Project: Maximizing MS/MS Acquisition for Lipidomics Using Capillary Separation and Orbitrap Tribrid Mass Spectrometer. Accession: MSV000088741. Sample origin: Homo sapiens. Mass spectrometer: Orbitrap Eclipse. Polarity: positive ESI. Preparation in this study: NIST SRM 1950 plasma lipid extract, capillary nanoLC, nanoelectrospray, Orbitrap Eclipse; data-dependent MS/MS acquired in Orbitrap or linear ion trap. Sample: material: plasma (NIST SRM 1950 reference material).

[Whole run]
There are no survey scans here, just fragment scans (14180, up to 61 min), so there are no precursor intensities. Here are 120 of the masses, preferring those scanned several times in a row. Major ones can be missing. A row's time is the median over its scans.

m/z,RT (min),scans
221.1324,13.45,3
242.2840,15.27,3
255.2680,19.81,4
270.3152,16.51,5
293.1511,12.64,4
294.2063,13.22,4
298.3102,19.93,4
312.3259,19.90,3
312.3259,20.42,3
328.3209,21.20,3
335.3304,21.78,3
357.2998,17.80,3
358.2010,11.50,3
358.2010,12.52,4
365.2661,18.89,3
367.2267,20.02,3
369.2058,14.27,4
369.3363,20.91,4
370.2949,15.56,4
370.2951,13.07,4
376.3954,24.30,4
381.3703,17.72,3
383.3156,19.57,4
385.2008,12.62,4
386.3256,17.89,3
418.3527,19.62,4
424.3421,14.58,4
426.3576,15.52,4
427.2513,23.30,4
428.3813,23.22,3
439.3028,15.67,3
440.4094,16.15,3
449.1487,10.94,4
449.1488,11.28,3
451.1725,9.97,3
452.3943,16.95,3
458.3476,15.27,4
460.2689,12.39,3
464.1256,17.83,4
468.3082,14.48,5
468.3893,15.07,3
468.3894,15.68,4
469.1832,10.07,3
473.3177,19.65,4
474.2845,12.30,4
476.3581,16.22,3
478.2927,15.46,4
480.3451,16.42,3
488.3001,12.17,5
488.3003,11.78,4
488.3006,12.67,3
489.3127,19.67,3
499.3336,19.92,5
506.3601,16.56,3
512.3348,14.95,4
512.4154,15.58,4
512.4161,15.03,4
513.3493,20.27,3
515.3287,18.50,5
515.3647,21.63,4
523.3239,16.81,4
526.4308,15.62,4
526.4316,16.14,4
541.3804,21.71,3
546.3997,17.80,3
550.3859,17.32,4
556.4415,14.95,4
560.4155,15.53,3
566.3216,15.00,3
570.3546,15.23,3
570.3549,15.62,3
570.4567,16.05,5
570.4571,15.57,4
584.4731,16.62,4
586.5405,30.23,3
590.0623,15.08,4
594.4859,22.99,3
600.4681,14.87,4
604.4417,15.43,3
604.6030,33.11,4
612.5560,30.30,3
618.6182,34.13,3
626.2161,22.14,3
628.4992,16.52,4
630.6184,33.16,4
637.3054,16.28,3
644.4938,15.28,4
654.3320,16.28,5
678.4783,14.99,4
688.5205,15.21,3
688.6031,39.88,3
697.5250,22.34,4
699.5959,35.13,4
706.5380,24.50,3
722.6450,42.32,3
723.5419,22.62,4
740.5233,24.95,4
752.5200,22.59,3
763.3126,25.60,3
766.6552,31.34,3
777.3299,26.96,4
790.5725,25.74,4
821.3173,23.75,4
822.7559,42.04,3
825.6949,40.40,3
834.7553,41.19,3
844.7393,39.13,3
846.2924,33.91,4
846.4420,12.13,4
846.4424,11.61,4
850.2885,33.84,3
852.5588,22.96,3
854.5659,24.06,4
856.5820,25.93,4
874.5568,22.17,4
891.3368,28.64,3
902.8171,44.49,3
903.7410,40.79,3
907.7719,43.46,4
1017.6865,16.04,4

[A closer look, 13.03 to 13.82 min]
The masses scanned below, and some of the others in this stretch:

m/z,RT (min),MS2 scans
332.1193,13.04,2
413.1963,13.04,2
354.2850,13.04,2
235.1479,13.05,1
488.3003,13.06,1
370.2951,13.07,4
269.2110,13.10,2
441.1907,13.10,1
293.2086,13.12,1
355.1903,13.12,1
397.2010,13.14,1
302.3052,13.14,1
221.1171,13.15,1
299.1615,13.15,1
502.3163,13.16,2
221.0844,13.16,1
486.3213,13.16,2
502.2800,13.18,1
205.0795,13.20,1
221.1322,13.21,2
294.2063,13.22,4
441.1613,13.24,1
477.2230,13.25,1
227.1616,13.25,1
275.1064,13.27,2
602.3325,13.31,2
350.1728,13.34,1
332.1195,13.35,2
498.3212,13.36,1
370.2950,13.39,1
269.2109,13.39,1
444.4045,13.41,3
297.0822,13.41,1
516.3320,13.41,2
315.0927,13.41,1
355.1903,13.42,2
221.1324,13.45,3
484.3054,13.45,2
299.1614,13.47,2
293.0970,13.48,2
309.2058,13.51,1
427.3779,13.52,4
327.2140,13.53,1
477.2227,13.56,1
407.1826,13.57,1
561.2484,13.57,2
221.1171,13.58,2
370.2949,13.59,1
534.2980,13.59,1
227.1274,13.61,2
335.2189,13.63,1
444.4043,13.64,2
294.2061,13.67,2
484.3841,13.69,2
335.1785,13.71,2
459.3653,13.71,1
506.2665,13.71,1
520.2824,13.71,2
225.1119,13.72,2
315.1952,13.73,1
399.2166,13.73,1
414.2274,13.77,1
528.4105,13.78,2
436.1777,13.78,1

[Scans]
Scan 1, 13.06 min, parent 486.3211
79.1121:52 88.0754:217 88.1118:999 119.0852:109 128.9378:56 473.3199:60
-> Formula candidates: C29H44NO5+, score 0.62. If C29H44NO5+: peaks explained: 119.0852 C9H11+, 88.1118 C5H14N+, 88.0754 C4H10NO+.

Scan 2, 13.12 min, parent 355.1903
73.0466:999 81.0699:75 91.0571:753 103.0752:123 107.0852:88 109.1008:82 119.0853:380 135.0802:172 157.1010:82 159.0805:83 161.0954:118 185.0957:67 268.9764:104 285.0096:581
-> Reads as siloxane background ion.

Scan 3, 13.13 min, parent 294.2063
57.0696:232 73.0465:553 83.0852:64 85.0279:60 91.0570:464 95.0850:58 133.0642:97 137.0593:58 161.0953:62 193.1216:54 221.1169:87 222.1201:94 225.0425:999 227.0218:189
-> Ion formula probably C17H28NO3+. Much of the strong signal is not assigned to this ion.

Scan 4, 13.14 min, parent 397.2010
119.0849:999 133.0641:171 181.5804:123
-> Ion formula probably C24H29O5+.
Peak formulas, by exact mass:
119.0849 = C9H11+
133.0641 = C9H9O+

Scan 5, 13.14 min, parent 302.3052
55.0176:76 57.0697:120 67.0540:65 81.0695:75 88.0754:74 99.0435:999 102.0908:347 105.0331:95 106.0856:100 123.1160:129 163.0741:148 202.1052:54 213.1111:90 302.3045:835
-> Ion formula C18H40NO2+; adduct and structure open.

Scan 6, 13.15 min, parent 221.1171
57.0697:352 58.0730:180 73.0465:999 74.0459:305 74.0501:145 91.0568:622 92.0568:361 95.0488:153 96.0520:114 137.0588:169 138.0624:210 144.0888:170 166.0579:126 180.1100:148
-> Ion C13H17O3+, likely [M+H]+ of C13H16O3; structure open. Much of the strong signal is not assigned to this ion.

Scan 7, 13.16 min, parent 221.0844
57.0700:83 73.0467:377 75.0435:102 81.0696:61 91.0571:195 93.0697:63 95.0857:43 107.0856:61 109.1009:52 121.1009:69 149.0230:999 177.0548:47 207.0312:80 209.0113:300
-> Fragments with one fitting formula: 109.1009 C8H13+, 107.0856 C8H11+, 93.0697 C7H9+, 81.0696 C6H9+, 75.0435 C3H7O2+, 57.0700 C4H9+.

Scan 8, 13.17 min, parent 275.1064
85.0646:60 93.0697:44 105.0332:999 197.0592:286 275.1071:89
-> Ion formula C19H15O2+; adduct and structure open. Likely class: Benzene and substituted derivatives.
Peak formulas, by exact mass:
93.0697 = C7H9+
105.0332 = C7H5O+
197.0592 = C13H9O2+ (C6H6 lost)
275.1071 = C19H15O2+ (precursor)

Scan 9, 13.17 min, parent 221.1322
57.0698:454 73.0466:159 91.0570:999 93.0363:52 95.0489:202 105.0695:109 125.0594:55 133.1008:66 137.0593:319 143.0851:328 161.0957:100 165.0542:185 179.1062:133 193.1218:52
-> Ion formula probably C17H17+. The call may need more than this one scan. Much of the strong signal is not assigned to this ion.

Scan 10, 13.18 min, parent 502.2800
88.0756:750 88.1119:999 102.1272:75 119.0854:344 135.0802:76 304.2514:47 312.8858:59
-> Formula candidates: C28H40NO7+, score 0.85. If C28H40NO7+: assigned product ions: 135.0802 C9H11O+, 119.0854 C9H11+.

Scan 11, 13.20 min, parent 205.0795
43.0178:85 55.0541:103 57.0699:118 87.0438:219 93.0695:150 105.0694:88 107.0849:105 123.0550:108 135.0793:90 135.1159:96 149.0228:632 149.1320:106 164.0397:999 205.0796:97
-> Ion formula probably C11H13N2S+.
Peak formulas, by exact mass:
55.0541 = C4H7+
57.0699 = C4H9+
93.0695 = C7H9+
105.0694 = C8H9+
107.0849 = C8H11+ (C3H2N2S lost)
164.0397 = C8H8N2S+•
205.0796 = C11H13N2S+ (precursor)

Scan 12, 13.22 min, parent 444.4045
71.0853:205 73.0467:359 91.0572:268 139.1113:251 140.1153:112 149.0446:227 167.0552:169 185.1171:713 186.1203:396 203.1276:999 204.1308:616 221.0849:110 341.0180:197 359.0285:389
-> Ion C26H54NO4+, likely [M+NH4]+ of C26H50O4; structure open. Much of the strong signal is not assigned to this ion.

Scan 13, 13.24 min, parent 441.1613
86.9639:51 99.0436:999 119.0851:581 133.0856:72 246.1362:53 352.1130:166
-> Formula candidates: C18H25N4O9+, score 0.58. If right, neutral C18H24N4O9, [M+H]+. If C18H25N4O9+: assigned ions: 352.1130 C15H18N3O7+, 133.0856 C6H13O3+, 119.0851 C9H11+, 99.0436 C5H7O2+.

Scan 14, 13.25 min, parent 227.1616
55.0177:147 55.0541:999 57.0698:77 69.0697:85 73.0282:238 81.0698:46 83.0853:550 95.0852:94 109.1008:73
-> Fragments with one fitting formula: 57.0698 C4H9+. Formula candidates: C11H24NaO3+, score 0.22.

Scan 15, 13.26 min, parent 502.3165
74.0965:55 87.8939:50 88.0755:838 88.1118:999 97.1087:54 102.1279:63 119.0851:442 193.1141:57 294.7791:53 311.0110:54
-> Fragments with one fitting formula: 119.0851 C9H11+, 102.1279 C6H16N+, 88.1118 C5H14N+, 88.0755 C4H10NO+, 74.0965 C4H12N+. Formula candidates: C29H44NO6+, score 0.82.

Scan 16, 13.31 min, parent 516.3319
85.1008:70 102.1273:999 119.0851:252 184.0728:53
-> The ion is best explained as C30H46NO6+.
Peak formulas, by exact mass:
85.1008 = C6H13+
102.1273 = C6H16N+
119.0851 = C9H11+

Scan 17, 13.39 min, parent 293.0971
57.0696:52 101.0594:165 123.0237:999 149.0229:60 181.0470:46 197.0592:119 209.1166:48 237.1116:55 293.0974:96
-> Ion C19H14FO2+, likely [M+H]+ of C19H13FO2; structure open.
Peak formulas, by exact mass:
123.0237 = C7H4FO+
197.0592 = C13H9O2+ (C6H5F lost)
293.0974 = C19H14FO2+ (precursor)
Ranked candidates for C19H13FO2 [M+H]+:
(2-fluorophenyl)-(4-phenoxyphenyl)methanone, O=C(c1ccc(Oc2ccccc2)cc1)c1ccccc1F: 13%
(4-fluorophenyl)-(4-phenoxyphenyl)methanone, O=C(c1ccc(F)cc1)c1ccc(Oc2ccccc2)cc1: 5%
something else: 82%

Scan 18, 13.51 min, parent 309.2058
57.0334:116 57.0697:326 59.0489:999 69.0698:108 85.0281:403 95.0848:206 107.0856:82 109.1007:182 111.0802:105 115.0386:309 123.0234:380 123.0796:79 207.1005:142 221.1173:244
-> Ion formula C18H29O4+; adduct and structure open.
Peak formulas, by exact mass:
57.0334 = C3H5O+
57.0697 = C4H9+
59.0489 = C3H7O+
69.0698 = C5H9+
85.0281 = C4H5O2+
95.0848 = C7H11+
107.0856 = C8H11+
109.1007 = C8H13+
111.0802 = C7H11O+
115.0386 = C5H7O3+
123.0796 = C8H11O+
207.1005 = C12H15O3+
221.1173 = C13H17O3+ (C5H12O lost)

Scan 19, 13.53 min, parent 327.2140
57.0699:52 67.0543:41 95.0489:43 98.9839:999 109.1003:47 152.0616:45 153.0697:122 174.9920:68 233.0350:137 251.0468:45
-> Fragments with one fitting formula: 57.0699 C4H9+. Formula candidates: C16H32NaO5+, score 0.11.

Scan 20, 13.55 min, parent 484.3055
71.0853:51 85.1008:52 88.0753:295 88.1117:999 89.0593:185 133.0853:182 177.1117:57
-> Fragments with one fitting formula: 133.0853 C6H13O3+, 89.0593 C4H9O2+, 88.1117 C5H14N+, 88.0753 C4H10NO+, 85.1008 C6H13+, 71.0853 C5H11+. Often a marker: 133.0853 (polyethylene glycol unit), 89.0593 (polyethylene glycol unit); isomers are possible.

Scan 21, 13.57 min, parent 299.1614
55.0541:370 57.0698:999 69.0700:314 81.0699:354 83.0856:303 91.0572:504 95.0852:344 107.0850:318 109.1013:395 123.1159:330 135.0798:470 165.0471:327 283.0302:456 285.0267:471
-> Ion formula C17H24NaO3+; adduct and structure open. Another ion of the same compound would help confirm this.
Peak formulas, by exact mass:
55.0541 = C4H7+
57.0698 = C4H9+
69.0700 = C5H9+
81.0699 = C6H9+
83.0856 = C6H11+
95.0852 = C7H11+
107.0850 = C8H11+
109.1013 = C8H13+
123.1159 = C9H15+
135.0798 = C9H11O+

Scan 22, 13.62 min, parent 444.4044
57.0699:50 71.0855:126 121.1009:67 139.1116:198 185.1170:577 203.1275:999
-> Ion C26H54NO4+, likely [M+NH4]+ of C26H50O4; structure open. Likely class: Fatty Acyls.
Peak formulas, by exact mass:
57.0699 = C4H9+
71.0855 = C5H11+
121.1009 = C9H13+
139.1116 = C9H15O+
185.1170 = C10H17O3+
203.1275 = C10H19O4+
Ranked candidates for C26H50O4 [M+NH4]+:
bis (2ethylhexyl) sebacate, CCCCC(CC)COC(=O)CCCCCCCCC(=O)OCC(CC)CCCC: 22%
Dioctyl sebacate, CCCCCCCCOC(=O)CCCCCCCCC(=O)OCCCCCCCC: 8%
something else: 70%

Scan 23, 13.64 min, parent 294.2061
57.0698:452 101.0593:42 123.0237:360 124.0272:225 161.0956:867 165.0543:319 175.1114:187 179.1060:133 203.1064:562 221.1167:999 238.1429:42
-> Ion formula C17H28NO3+; adduct and structure open.
Peak formulas, by exact mass:
57.0698 = C4H9+
101.0593 = C5H9O2+
161.0956 = C11H13O+
165.0543 = C9H9O3+
175.1114 = C12H15O+
179.1060 = C11H15O2+
221.1167 = C13H17O3+ (C4H11N lost)
238.1429 = C13H20NO3+ (C4H8 lost)

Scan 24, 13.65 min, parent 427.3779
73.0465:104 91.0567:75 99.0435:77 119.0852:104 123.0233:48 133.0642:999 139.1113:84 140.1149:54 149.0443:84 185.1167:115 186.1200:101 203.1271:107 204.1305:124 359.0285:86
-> Ion C26H51O4+, likely [M+H]+ of C26H50O4; structure open. Likely class: Fatty Acyls.
Peak formulas, by exact mass:
99.0435 = C5H7O2+
119.0852 = C9H11+
133.0642 = C9H9O+
139.1113 = C9H15O+
185.1167 = C10H17O3+
203.1271 = C10H19O4+
Ranked candidates for C26H50O4 [M+H]+:
Dioctyl sebacate, CCCCCCCCOC(=O)CCCCCCCCC(=O)OCCCCCCCC: 15%
bis (2ethylhexyl) sebacate, CCCCC(CC)COC(=O)CCCCCCCCC(=O)OCC(CC)CCCC: 5%
something else: 80%

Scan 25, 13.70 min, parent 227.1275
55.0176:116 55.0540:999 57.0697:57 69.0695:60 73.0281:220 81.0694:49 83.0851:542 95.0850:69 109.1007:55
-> Ion C12H19O4+, likely [M+H]+ of C12H18O4; structure open.
Peak formulas, by exact mass:
55.0176 = C3H3O+
55.0540 = C4H7+
57.0697 = C4H9+
69.0695 = C5H9+
73.0281 = C3H5O2+
81.0694 = C6H9+
83.0851 = C6H11+
95.0850 = C7H11+
109.1007 = C8H13+
Ranked candidates for C12H18O4 [M+H]+:
1,6-Bis(acryloyloxy)hexane, C=CC(=O)OCCCCCCOC(=O)C=C: 48%
(3-methyl-5-prop-2-enoyloxypentyl) prop-2-enoate, C=CC(=O)OCCC(C)CCOC(=O)C=C: 7%
2-prop-2-enoyloxyhexyl prop-2-enoate, C=CC(=O)OCC(CCCC)OC(=O)C=C: 4%
5-prop-2-enoyloxyhexyl prop-2-enoate, C=CC(=O)OCCCCC(C)OC(=O)C=C: 4%
something else: 37%

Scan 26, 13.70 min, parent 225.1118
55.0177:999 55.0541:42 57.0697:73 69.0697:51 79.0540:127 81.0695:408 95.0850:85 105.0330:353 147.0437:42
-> Ion C12H17O4+, likely [M+H]+ of C12H16O4; structure open.
Peak formulas, by exact mass:
55.0177 = C3H3O+
55.0541 = C4H7+
57.0697 = C4H9+
69.0697 = C5H9+
79.0540 = C6H7+
81.0695 = C6H9+
95.0850 = C7H11+
105.0330 = C7H5O+
147.0437 = C9H7O2+
Ranked candidates for C12H16O4 [M+H]+:
(2-prop-2-enoyloxycyclohexyl) prop-2-enoate, C=CC(=O)OC1CCCCC1OC(=O)C=C: 8%
(4-prop-2-enoyloxycyclohexyl) prop-2-enoate, C=CC(=O)OC1CCC(OC(=O)C=C)CC1: 8%
(3-prop-2-enoyloxycyclohexyl) prop-2-enoate, C=CC(=O)OC1CCCC(OC(=O)C=C)C1: 3%
something else: 81%

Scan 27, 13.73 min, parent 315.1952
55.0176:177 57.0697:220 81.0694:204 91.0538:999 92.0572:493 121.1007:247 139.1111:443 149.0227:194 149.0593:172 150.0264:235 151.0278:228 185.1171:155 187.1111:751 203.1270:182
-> Ion formula C20H27O3+; adduct and structure open.
Peak formulas, by exact mass:
55.0176 = C3H3O+
57.0697 = C4H9+
81.0694 = C6H9+
91.0538 = C7H7+
121.1007 = C9H13+
139.1111 = C9H15O+
149.0227 = C8H5O3+
149.0593 = C9H9O2+
185.1171 = C10H17O3+
187.1111 = C13H15O+

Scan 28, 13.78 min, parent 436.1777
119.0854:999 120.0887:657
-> Fragments with one fitting formula: 119.0854 C9H11+.

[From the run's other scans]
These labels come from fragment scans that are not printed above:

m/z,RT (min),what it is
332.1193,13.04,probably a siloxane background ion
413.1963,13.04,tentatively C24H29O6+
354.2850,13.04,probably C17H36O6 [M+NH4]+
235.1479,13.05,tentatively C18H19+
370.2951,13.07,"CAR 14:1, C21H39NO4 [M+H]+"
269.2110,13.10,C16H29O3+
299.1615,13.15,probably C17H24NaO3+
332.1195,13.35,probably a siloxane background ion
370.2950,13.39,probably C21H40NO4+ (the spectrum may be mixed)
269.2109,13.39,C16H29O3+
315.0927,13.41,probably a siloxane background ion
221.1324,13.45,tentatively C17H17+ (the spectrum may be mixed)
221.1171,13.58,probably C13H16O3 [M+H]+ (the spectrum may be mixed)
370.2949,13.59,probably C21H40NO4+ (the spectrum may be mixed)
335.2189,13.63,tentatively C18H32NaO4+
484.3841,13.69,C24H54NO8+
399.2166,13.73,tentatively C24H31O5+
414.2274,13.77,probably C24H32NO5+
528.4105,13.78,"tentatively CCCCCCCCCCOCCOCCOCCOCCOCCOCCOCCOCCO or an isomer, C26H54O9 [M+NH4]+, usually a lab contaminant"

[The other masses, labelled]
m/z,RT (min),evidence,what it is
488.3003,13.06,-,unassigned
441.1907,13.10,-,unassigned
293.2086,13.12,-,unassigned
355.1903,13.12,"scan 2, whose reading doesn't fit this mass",unassigned
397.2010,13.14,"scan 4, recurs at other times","tentatively C24H29O5+ (perhaps background, or a peak's tail)"
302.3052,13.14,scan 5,probably C18H40NO2+
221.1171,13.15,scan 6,probably C13H16O3 [M+H]+ (the spectrum may be mixed)
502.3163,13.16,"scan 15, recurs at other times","unassigned (perhaps background, or a peak's tail)"
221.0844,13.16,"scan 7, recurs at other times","unassigned (perhaps background, or a peak's tail)"
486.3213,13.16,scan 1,unassigned
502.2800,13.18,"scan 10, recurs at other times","unassigned (perhaps background, or a peak's tail)"
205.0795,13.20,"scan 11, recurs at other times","tentatively C11H13N2S+ (perhaps background, or a peak's tail)"
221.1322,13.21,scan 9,tentatively C17H17+ (the spectrum may be mixed)
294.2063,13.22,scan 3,tentatively C17H28NO3+ (the spectrum may be mixed)
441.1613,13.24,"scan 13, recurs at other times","unassigned (perhaps background, or a peak's tail)"
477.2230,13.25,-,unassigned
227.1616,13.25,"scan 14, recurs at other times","unassigned (perhaps background, or a peak's tail)"
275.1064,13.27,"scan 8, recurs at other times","C19H15O2+ (perhaps background, or a peak's tail)"
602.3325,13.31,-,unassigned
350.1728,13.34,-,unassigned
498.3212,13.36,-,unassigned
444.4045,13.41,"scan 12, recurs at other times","probably C26H50O4 [M+NH4]+ (the spectrum may be mixed) (perhaps background, or a peak's tail)"
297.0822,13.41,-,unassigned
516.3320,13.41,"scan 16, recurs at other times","C30H46NO6+ (perhaps background, or a peak's tail)"
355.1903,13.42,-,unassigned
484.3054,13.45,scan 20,unassigned
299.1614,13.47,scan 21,probably C17H24NaO3+
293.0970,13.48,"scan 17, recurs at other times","probably C19H13FO2 [M+H]+ (perhaps background, or a peak's tail)"
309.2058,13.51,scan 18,C18H29O4+
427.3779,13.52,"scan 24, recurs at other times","probably C26H50O4 [M+H]+ (perhaps background, or a peak's tail)"
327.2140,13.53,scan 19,unassigned
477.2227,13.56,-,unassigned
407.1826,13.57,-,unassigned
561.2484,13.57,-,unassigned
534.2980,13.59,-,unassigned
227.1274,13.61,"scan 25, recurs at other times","probably C12H18O4 [M+H]+ (perhaps background, or a peak's tail)"
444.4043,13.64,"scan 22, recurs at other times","probably C26H50O4 [M+NH4]+ (perhaps background, or a peak's tail)"
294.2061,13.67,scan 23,C17H28NO3+
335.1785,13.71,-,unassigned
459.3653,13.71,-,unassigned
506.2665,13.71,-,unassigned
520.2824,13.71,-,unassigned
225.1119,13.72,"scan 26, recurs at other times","probably C12H16O4 [M+H]+ (perhaps background, or a peak's tail)"
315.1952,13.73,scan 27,C20H27O3+
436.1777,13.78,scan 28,unassigned